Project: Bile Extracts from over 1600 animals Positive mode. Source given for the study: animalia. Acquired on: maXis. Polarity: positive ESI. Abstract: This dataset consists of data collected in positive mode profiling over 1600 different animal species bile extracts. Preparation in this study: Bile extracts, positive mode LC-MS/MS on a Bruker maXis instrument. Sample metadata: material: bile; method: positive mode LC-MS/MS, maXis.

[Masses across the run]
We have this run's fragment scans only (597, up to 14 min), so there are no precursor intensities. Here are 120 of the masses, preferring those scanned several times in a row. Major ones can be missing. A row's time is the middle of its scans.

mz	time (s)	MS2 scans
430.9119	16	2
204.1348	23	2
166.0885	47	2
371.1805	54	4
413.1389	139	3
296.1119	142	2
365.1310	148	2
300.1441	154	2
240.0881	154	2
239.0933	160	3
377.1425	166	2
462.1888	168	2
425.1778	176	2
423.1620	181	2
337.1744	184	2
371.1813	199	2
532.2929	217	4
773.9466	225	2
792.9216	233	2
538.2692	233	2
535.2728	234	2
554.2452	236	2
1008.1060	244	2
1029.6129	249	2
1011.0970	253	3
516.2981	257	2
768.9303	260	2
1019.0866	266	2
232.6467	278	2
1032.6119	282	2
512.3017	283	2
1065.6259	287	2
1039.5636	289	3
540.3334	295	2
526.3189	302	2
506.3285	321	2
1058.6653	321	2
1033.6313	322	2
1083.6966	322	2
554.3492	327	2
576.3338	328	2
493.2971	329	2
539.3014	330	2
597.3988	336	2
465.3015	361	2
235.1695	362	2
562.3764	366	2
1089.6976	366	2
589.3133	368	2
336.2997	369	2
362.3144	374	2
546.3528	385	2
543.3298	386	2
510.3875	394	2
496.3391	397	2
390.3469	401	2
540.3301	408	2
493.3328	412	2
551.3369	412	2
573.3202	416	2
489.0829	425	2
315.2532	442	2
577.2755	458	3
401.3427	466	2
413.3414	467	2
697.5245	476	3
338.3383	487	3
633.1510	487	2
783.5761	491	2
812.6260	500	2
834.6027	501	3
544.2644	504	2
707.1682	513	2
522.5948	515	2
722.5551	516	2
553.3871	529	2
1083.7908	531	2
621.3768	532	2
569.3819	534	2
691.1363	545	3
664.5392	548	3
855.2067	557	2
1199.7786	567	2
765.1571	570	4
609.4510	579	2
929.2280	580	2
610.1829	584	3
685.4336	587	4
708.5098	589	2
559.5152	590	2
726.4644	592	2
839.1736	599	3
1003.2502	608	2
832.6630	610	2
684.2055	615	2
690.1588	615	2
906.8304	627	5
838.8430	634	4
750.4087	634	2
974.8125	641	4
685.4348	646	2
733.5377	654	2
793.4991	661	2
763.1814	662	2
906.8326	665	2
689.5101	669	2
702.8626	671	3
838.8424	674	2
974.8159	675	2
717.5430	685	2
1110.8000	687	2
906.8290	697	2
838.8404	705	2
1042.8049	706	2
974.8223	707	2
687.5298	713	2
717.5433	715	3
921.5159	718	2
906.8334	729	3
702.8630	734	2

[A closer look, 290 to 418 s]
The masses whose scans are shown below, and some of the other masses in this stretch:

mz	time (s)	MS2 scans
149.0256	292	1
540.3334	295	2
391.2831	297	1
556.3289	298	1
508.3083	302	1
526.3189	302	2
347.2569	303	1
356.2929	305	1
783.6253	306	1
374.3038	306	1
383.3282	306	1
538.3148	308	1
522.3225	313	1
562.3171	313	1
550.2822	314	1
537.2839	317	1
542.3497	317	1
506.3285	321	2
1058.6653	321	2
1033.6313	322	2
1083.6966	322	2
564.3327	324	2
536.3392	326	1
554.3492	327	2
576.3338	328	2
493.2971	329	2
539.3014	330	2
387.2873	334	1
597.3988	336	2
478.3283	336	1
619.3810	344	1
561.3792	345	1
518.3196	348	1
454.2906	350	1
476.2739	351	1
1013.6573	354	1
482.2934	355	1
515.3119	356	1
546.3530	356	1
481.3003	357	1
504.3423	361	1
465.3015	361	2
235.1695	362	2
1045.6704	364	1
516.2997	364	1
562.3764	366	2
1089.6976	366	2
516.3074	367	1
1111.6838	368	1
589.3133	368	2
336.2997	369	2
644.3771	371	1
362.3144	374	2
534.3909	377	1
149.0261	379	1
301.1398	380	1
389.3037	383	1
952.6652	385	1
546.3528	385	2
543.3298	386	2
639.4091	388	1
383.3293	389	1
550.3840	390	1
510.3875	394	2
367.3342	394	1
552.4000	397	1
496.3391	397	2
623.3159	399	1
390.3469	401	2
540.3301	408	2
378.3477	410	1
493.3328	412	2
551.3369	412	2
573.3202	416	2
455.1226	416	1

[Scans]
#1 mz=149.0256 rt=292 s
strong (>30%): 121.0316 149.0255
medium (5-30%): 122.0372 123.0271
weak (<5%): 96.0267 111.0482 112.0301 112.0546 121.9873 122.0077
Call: Neutral losses: CO to 121.0316. Tentative formulas, best first: C5H9O3S+, score 0.27.

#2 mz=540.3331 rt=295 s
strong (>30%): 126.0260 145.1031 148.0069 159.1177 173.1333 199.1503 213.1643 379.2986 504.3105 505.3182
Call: The ion is C29H50NO6S+. Estimated probability 0.99. Likely class: Steroids and steroid derivatives.
Structure candidates for C29H51NO7S [M+H-H2O]+, most likely first:
- CC(CCCC(C)C1CCC2C3C(O)CC4CC(O)CCC4(C)C3CC(O)C12C)C(=O)NCCS(=O)(=O)O 0.26
- something else 0.74
Fragment ions:
- m/z 379.2986 C27H39O+
- m/z 213.1643 C16H21+
- m/z 199.1503 C15H19+
- m/z 173.1333 C13H17+
- m/z 159.1177 C12H15+
- m/z 148.0069 C4H6NO3S+
- m/z 145.1031 C11H13+

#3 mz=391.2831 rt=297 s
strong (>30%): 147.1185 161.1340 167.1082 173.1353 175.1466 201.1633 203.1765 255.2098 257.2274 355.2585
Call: C24H39O4+; most likely C24H38O4 as [M+H]+. No structure assigned.

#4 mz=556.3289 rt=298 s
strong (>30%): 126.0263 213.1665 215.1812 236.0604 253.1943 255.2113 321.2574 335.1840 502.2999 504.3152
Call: C29H50NO7S+; most likely C29H49NO7S as [M+H]+. No structure assigned. Estimated probability 0.78. Likely class: Steroids and steroid derivatives. This scan alone may not settle the call.
Structure candidates for C29H49NO7S [M+H]+, most likely first:
- CC(C(=O)CCC(C)C1CCC2C3C(O)CC4CC(O)CCC4(C)C3CCC12C)C(=O)NCCS(=O)(=O)O (in silico) 0.20
- something else 0.80
Fragment ions:
- m/z 502.2999 C29H44NO4S+ (loss of 3 H2O)
- m/z 335.1840 C19H27O5+
- m/z 255.2113 C19H27+
- m/z 253.1943 C19H25+
- m/z 236.0604 C8H14NO5S+
- m/z 215.1812 C16H23+

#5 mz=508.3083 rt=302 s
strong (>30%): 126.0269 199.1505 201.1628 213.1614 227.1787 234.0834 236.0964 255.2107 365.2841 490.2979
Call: Ion formula probably C28H46NO5S+. Estimated probability 0.80.
Fragment ions:
- m/z 490.2979 C28H44NO4S+ (loss of H2O)
- m/z 365.2841 C26H37O+
- m/z 255.2107 C19H27+
- m/z 236.0964 C9H18NO4S+
- m/z 227.1787 C17H23+
- m/z 201.1628 C15H21+
- m/z 199.1505 C15H19+

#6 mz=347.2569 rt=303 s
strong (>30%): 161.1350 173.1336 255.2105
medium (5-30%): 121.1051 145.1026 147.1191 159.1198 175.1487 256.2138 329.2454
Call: The ion is C22H35O3+. This ion alone may not settle the call.

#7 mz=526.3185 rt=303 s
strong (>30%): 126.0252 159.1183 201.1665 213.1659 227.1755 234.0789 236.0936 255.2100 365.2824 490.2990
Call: The ion is C28H48NO6S+. Estimated probability 0.99.
Fragment ions:
- m/z 490.2990 C28H44NO4S+ (loss of 2 H2O)
- m/z 365.2824 C26H37O+
- m/z 255.2100 C19H27+
- m/z 236.0936 C12H14NO4+
- m/z 213.1659 C16H21+
- m/z 159.1183 C12H15+

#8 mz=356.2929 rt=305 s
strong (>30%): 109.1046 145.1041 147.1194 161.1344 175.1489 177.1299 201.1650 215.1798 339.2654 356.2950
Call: Ion formula probably C24H38NO+. Possibly formed in the source. Estimated probability 0.88.
Fragment ions:
- m/z 356.2950 precursor
- m/z 215.1798 C16H23+
- m/z 201.1650 C15H21+
- m/z 175.1489 C13H19+
- m/z 161.1344 C12H17+

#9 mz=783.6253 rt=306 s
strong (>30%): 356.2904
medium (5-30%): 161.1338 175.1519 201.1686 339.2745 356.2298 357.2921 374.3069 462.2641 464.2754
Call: Ion formula probably C48H83N2O6+. This ion alone may not settle the call. Estimated probability 0.65.
Fragment ions:
- m/z 374.3069 C24H40NO2+
- m/z 161.1338 C12H17+

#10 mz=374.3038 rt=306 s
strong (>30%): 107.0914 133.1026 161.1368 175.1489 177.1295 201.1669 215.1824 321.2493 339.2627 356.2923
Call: Ion formula probably C24H40NO2+. This ion alone may not settle the call. Much of the strong signal is not assigned to this ion.

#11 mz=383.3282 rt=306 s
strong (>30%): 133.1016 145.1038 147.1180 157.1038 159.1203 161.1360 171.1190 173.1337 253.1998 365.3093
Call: The ion is C27H43O+. Much of the strong signal is not assigned to this ion.

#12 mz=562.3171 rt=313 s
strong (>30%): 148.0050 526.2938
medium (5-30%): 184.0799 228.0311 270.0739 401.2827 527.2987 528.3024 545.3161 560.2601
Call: Ion formula probably C29H49NNaO6S+. Estimated probability 0.67.
Structure candidates for C29H49NO6S [M+Na]+, most likely first:
- CCC1C(=O)C2C3CCC(C(C)CC(C)C(=O)NCCS(=O)(=O)O)C3(C)CCC2C2(C)CCC(O)CC12 0.07
- CC(C=CCC(C)C1CCC2C3C(O)CC4CC(O)CCC4(C)C3CCC12C)C(=O)NCCS(=O)(=O)O (in silico) 0.06
- something else 0.87
Fragment ions:
- m/z 184.0799 C9H14NOS+

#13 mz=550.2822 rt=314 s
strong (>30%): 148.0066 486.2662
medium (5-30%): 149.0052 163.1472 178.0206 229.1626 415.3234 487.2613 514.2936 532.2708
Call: Ion formula probably C27H45NNaO7S+. This scan alone may not settle the call. Estimated probability 0.76.
Fragment ions:
- m/z 532.2708 C27H43NNaO6S+ (loss of H2O)
- m/z 486.2662 C26H41NNaO4S+ (loss of CH2O2 + H2O)
- m/z 415.3234 C25H44NaO3+
- m/z 229.1626 C13H25OS+
- m/z 148.0066 C4H6NO3S+

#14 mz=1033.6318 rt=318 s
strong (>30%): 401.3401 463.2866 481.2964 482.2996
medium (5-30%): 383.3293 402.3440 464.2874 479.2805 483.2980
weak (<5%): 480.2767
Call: Ion formula probably C54H97O14S2+. Estimated probability 0.83. Likely class: Steroids and steroid derivatives.
Fragment ions:
- m/z 401.3401 C27H45O2+
- m/z 383.3293 C27H43O+

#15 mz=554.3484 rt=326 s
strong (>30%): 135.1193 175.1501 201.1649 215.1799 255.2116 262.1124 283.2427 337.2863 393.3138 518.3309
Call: The ion is C30H52NO6S+. Estimated probability 0.96. Likely class: Steroids and steroid derivatives.
Fragment ions:
- m/z 518.3309 C30H48NO4S+ (loss of 2 H2O)
- m/z 393.3138 C28H41O+
- m/z 283.2427 C21H31+
- m/z 262.1124 C11H20NO4S+
- m/z 255.2116 C19H27+
- m/z 215.1799 C16H23+
- m/z 201.1649 C15H21+
- m/z 175.1501 C13H19+

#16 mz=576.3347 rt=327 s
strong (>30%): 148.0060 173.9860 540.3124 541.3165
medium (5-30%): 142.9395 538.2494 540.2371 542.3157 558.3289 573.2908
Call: Ion formula probably C30H51NNaO6S+. Estimated probability 0.70. Likely class: Steroids and steroid derivatives.
Structure candidates for C30H51NO6S [M+Na]+, most likely first:
- CC(C=CC(C)C1CCC2C3C(O)CC4CC(O)CCC4(C)C3CCC12C)C(C)C(=O)NCCS(=O)(=O)O (in silico) 0.07
- CC(C)C(C=CC(C)C1CCC2C3C(O)CC4CC(O)CCC4(C)C3CCC12C)C(=O)NCCS(=O)(=O)O (in silico) 0.03
- something else 0.90
Fragment ions:
- m/z 558.3289 C30H49NNaO5S+ (loss of H2O)
- m/z 173.9860 C5H4NO4S+

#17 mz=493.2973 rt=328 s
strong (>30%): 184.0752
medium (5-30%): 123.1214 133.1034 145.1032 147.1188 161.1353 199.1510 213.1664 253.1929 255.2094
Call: Unknown.

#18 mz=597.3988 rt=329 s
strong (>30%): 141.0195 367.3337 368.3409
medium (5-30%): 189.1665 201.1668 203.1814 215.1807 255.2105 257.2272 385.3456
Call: Ion formula probably C33H57O9+. This ion alone may not settle the call.

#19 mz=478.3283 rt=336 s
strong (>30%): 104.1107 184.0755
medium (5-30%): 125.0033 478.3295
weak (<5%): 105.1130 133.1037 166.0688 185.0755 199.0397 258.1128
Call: The ion is C24H49NO6P+. Estimated probability 1.00. Likely class: Glycerophospholipids.

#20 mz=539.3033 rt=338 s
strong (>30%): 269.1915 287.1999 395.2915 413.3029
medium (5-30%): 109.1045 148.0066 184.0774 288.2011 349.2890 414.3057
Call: C27H48NaO7S+; most likely C27H48O7S as [M+Na]+. No structure assigned. Estimated probability 0.84. Likely class: Steroids and steroid derivatives. This scan alone may not settle the call.
Fragment ions:
- m/z 413.3029 C25H42NaO3+

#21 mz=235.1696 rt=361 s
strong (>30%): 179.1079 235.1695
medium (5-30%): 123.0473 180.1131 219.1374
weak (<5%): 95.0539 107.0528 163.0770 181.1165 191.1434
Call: C15H22O2, seen as [M+H]+; assigned to 3,5-Ditert-butyl-4-hydroxybenzaldehyde, CC(C)(C)c1cc(C=O)cc(C(C)(C)C)c1O. Estimated probability 0.91.
Structure candidates for C15H22O2 [M+H]+, most likely first:
- 3,5-Ditert-butyl-4-hydroxybenzaldehyde, CC(C)(C)c1cc(C=O)cc(C(C)(C)C)c1O 0.91
- 3,5-Di-tert-butylsalicylaldehyde, CC(C)(C)c1cc(C=O)c(O)c(C(C)(C)C)c1 0.05
- something else 0.04
Fragment ions:
- m/z 235.1695 precursor
- m/z 219.1374 C14H19O2+ (loss of CH4)
- m/z 179.1079 C11H15O2+ (*c1cc(C=O)cc(C(C)(C)C)c1O)
- m/z 163.0770 C10H11O2+ (loss of C5H12)

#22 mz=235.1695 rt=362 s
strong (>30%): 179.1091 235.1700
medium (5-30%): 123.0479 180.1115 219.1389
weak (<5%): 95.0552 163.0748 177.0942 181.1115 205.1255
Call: C15H23O2+; most likely C15H22O2 as [M+H]+. No structure assigned. This scan alone may not settle the call. Estimated probability 0.78.
Fragment ions:
- m/z 235.1700 precursor
- m/z 219.1389 C14H19O2+ (loss of CH4)
- m/z 179.1091 C11H15O2+ (loss of C4H8)

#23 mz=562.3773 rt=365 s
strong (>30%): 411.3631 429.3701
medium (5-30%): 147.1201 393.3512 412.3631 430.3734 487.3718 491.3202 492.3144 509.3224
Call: C29H56NO7S+; most likely C29H52O7S as [M+NH4]+. No structure assigned.

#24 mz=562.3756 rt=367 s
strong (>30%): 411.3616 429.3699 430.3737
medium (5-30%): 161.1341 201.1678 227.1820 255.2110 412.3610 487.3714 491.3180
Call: C29H56NO7S+; most likely C29H52O7S as [M+NH4]+. No structure assigned.

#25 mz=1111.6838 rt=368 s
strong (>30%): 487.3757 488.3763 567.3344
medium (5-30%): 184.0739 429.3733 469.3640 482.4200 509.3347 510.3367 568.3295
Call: Ion formula probably C53H106N2NaO16P2+. This ion alone may not settle the call. Estimated probability 0.66.

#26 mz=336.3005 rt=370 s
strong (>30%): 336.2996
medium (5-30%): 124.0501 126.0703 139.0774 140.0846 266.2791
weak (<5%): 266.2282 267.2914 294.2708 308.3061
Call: Ion formula probably C20H38N3O+. This scan alone may not settle the call.

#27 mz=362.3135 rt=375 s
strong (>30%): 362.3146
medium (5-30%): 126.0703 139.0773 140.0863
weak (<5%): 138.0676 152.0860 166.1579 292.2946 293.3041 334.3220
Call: Ion formula probably C20H41N3NaO+. This ion alone may not settle the call.

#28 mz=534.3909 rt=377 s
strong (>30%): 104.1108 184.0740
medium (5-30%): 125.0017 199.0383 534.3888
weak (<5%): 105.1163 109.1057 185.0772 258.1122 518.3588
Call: C28H57NO6P+; most likely C28H56NO6P as [M+H]+. No structure assigned. Estimated probability 0.93. Likely class: Glycerophospholipids.
Fragment ions:
- m/z 534.3888 precursor
- m/z 184.0740 C5H15NO4P+
- m/z 125.0017 C2H6O4P+

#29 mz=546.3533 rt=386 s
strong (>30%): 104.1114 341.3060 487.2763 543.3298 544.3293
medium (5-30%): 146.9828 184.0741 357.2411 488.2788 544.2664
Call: Ion formula probably C26H54NNaO7P+.

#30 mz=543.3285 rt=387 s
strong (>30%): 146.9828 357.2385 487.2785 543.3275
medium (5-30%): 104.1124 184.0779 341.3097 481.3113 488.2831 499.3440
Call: Neutral losses: CO2 to 499.3440.

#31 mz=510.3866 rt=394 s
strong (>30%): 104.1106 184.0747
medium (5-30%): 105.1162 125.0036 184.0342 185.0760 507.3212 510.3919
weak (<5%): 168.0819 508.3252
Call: Probably LPC O-18:0, C26H56NO6P, as [M+H]+. Estimated probability 0.73.
Fragment ions:
- m/z 510.3919 precursor
- m/z 184.0747 C5H15NO4P+

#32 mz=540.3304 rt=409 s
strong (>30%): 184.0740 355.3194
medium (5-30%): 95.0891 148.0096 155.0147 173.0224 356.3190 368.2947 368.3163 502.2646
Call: Probably LPS 19:0, C25H50NO9P, as [M+H]+. Estimated probability 0.84.
Fragment ions:
- m/z 368.3163 C22H42NO3+
- m/z 368.2947 C18H43NO4P+
- m/z 356.3190 C21H42NO3+
- m/z 355.3194 C22H43O3+
- m/z 184.0740 C5H15NO4P+
- m/z 173.0224 C3H10O6P+

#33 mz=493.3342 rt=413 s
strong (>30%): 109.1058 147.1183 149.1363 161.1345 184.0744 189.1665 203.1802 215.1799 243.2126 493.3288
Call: Fragments with one fitting formula: 147.1183 C11H15+.

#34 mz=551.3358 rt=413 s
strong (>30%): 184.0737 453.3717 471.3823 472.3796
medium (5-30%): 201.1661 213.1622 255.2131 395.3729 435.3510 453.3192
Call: Neutral losses: SO3 to 471.3823.

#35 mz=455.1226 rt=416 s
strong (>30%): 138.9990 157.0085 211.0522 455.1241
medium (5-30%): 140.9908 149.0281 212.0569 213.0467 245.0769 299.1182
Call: Tentative formulas, best first: C18H23N4O8S+, score 0.09.

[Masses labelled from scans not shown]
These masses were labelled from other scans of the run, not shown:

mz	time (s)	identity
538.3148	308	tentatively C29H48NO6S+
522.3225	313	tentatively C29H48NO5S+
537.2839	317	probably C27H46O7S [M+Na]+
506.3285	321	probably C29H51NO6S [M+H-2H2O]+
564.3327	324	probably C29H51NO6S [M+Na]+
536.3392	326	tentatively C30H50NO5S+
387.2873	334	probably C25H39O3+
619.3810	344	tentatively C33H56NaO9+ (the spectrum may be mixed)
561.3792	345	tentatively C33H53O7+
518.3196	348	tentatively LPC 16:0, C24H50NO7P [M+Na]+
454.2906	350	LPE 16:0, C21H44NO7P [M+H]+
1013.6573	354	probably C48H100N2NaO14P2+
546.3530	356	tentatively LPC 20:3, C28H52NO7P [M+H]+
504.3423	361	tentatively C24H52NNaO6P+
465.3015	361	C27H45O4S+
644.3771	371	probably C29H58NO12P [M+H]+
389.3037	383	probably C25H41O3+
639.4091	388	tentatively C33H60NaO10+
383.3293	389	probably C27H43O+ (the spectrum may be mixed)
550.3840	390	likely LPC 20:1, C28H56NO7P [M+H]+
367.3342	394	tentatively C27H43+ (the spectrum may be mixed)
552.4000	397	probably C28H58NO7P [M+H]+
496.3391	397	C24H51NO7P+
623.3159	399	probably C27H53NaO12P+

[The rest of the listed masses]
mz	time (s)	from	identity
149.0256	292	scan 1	unknown
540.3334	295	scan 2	C29H50NO6S+
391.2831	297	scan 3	probably C24H38O4 [M+H]+
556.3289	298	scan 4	probably C29H49NO7S [M+H]+
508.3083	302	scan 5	tentatively C28H46NO5S+
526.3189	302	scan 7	C28H48NO6S+
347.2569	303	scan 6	probably C22H35O3+
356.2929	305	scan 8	tentatively C24H38NO+
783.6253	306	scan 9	tentatively C48H83N2O6+
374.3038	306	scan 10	tentatively C24H40NO2+ (the spectrum may be mixed)
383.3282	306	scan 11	probably C27H43O+ (the spectrum may be mixed)
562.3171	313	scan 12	tentatively C29H49NNaO6S+
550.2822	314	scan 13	tentatively C27H45NNaO7S+
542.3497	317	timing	probably [M+H]+ of the molecule that gives 506.3285 (C29H51NO6S)
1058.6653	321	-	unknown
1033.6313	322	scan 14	tentatively C54H97O14S2+
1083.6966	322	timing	probably [2M+H]+ of the molecule that gives 506.3285 (C29H51NO6S)
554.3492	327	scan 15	C30H52NO6S+
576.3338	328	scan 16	tentatively C30H51NNaO6S+
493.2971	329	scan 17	unknown
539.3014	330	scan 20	probably C27H48O7S [M+Na]+
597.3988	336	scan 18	tentatively C33H57O9+
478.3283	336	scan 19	C24H49NO6P+
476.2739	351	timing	probably [M+Na]+ of the molecule that gives 454.2906 (LPE 16:0)
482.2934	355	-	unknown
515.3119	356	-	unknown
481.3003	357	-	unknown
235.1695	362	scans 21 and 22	3,5-Ditert-butyl-4-hydroxybenzaldehyde, C15H22O2 [M+H]+, usually a lab contaminant
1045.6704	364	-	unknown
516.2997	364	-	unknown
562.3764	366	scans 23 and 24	probably C29H52O7S [M+NH4]+
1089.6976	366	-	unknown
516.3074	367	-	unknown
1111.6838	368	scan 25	tentatively C53H106N2NaO16P2+
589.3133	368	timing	probably [M+2Na-H]+ of the molecule that gives 562.3764 (C29H52O7S)
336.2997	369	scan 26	tentatively C20H38N3O+
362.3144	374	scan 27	tentatively C20H41N3NaO+
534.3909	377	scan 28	probably C28H56NO6P [M+H]+
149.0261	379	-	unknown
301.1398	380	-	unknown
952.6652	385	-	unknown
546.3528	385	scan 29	tentatively C26H54NNaO7P+
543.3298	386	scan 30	unknown
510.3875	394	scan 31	likely LPC O-18:0, C26H56NO6P [M+H]+
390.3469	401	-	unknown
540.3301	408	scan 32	likely LPS 19:0, C25H50NO9P [M+H]+
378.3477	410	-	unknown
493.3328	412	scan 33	unknown
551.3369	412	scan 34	unknown
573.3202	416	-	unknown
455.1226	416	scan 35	unknown

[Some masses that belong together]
- At 321 s, 3 masses probably come from one molecule, C29H51NO6S: 506.3285 [M+H-2H2O]+, 542.3497 [M+H]+ and 1083.6966 [2M+H]+.
- At 350 s, 2 masses probably come from one molecule, LPE 16:0 (C21H44NO7P): 454.2906 [M+H]+ and 476.2739 [M+Na]+.
- At 366 s, 2 masses probably come from one molecule, C29H52O7S: 562.3764 [M+NH4]+ and 589.3133 [M+2Na-H]+.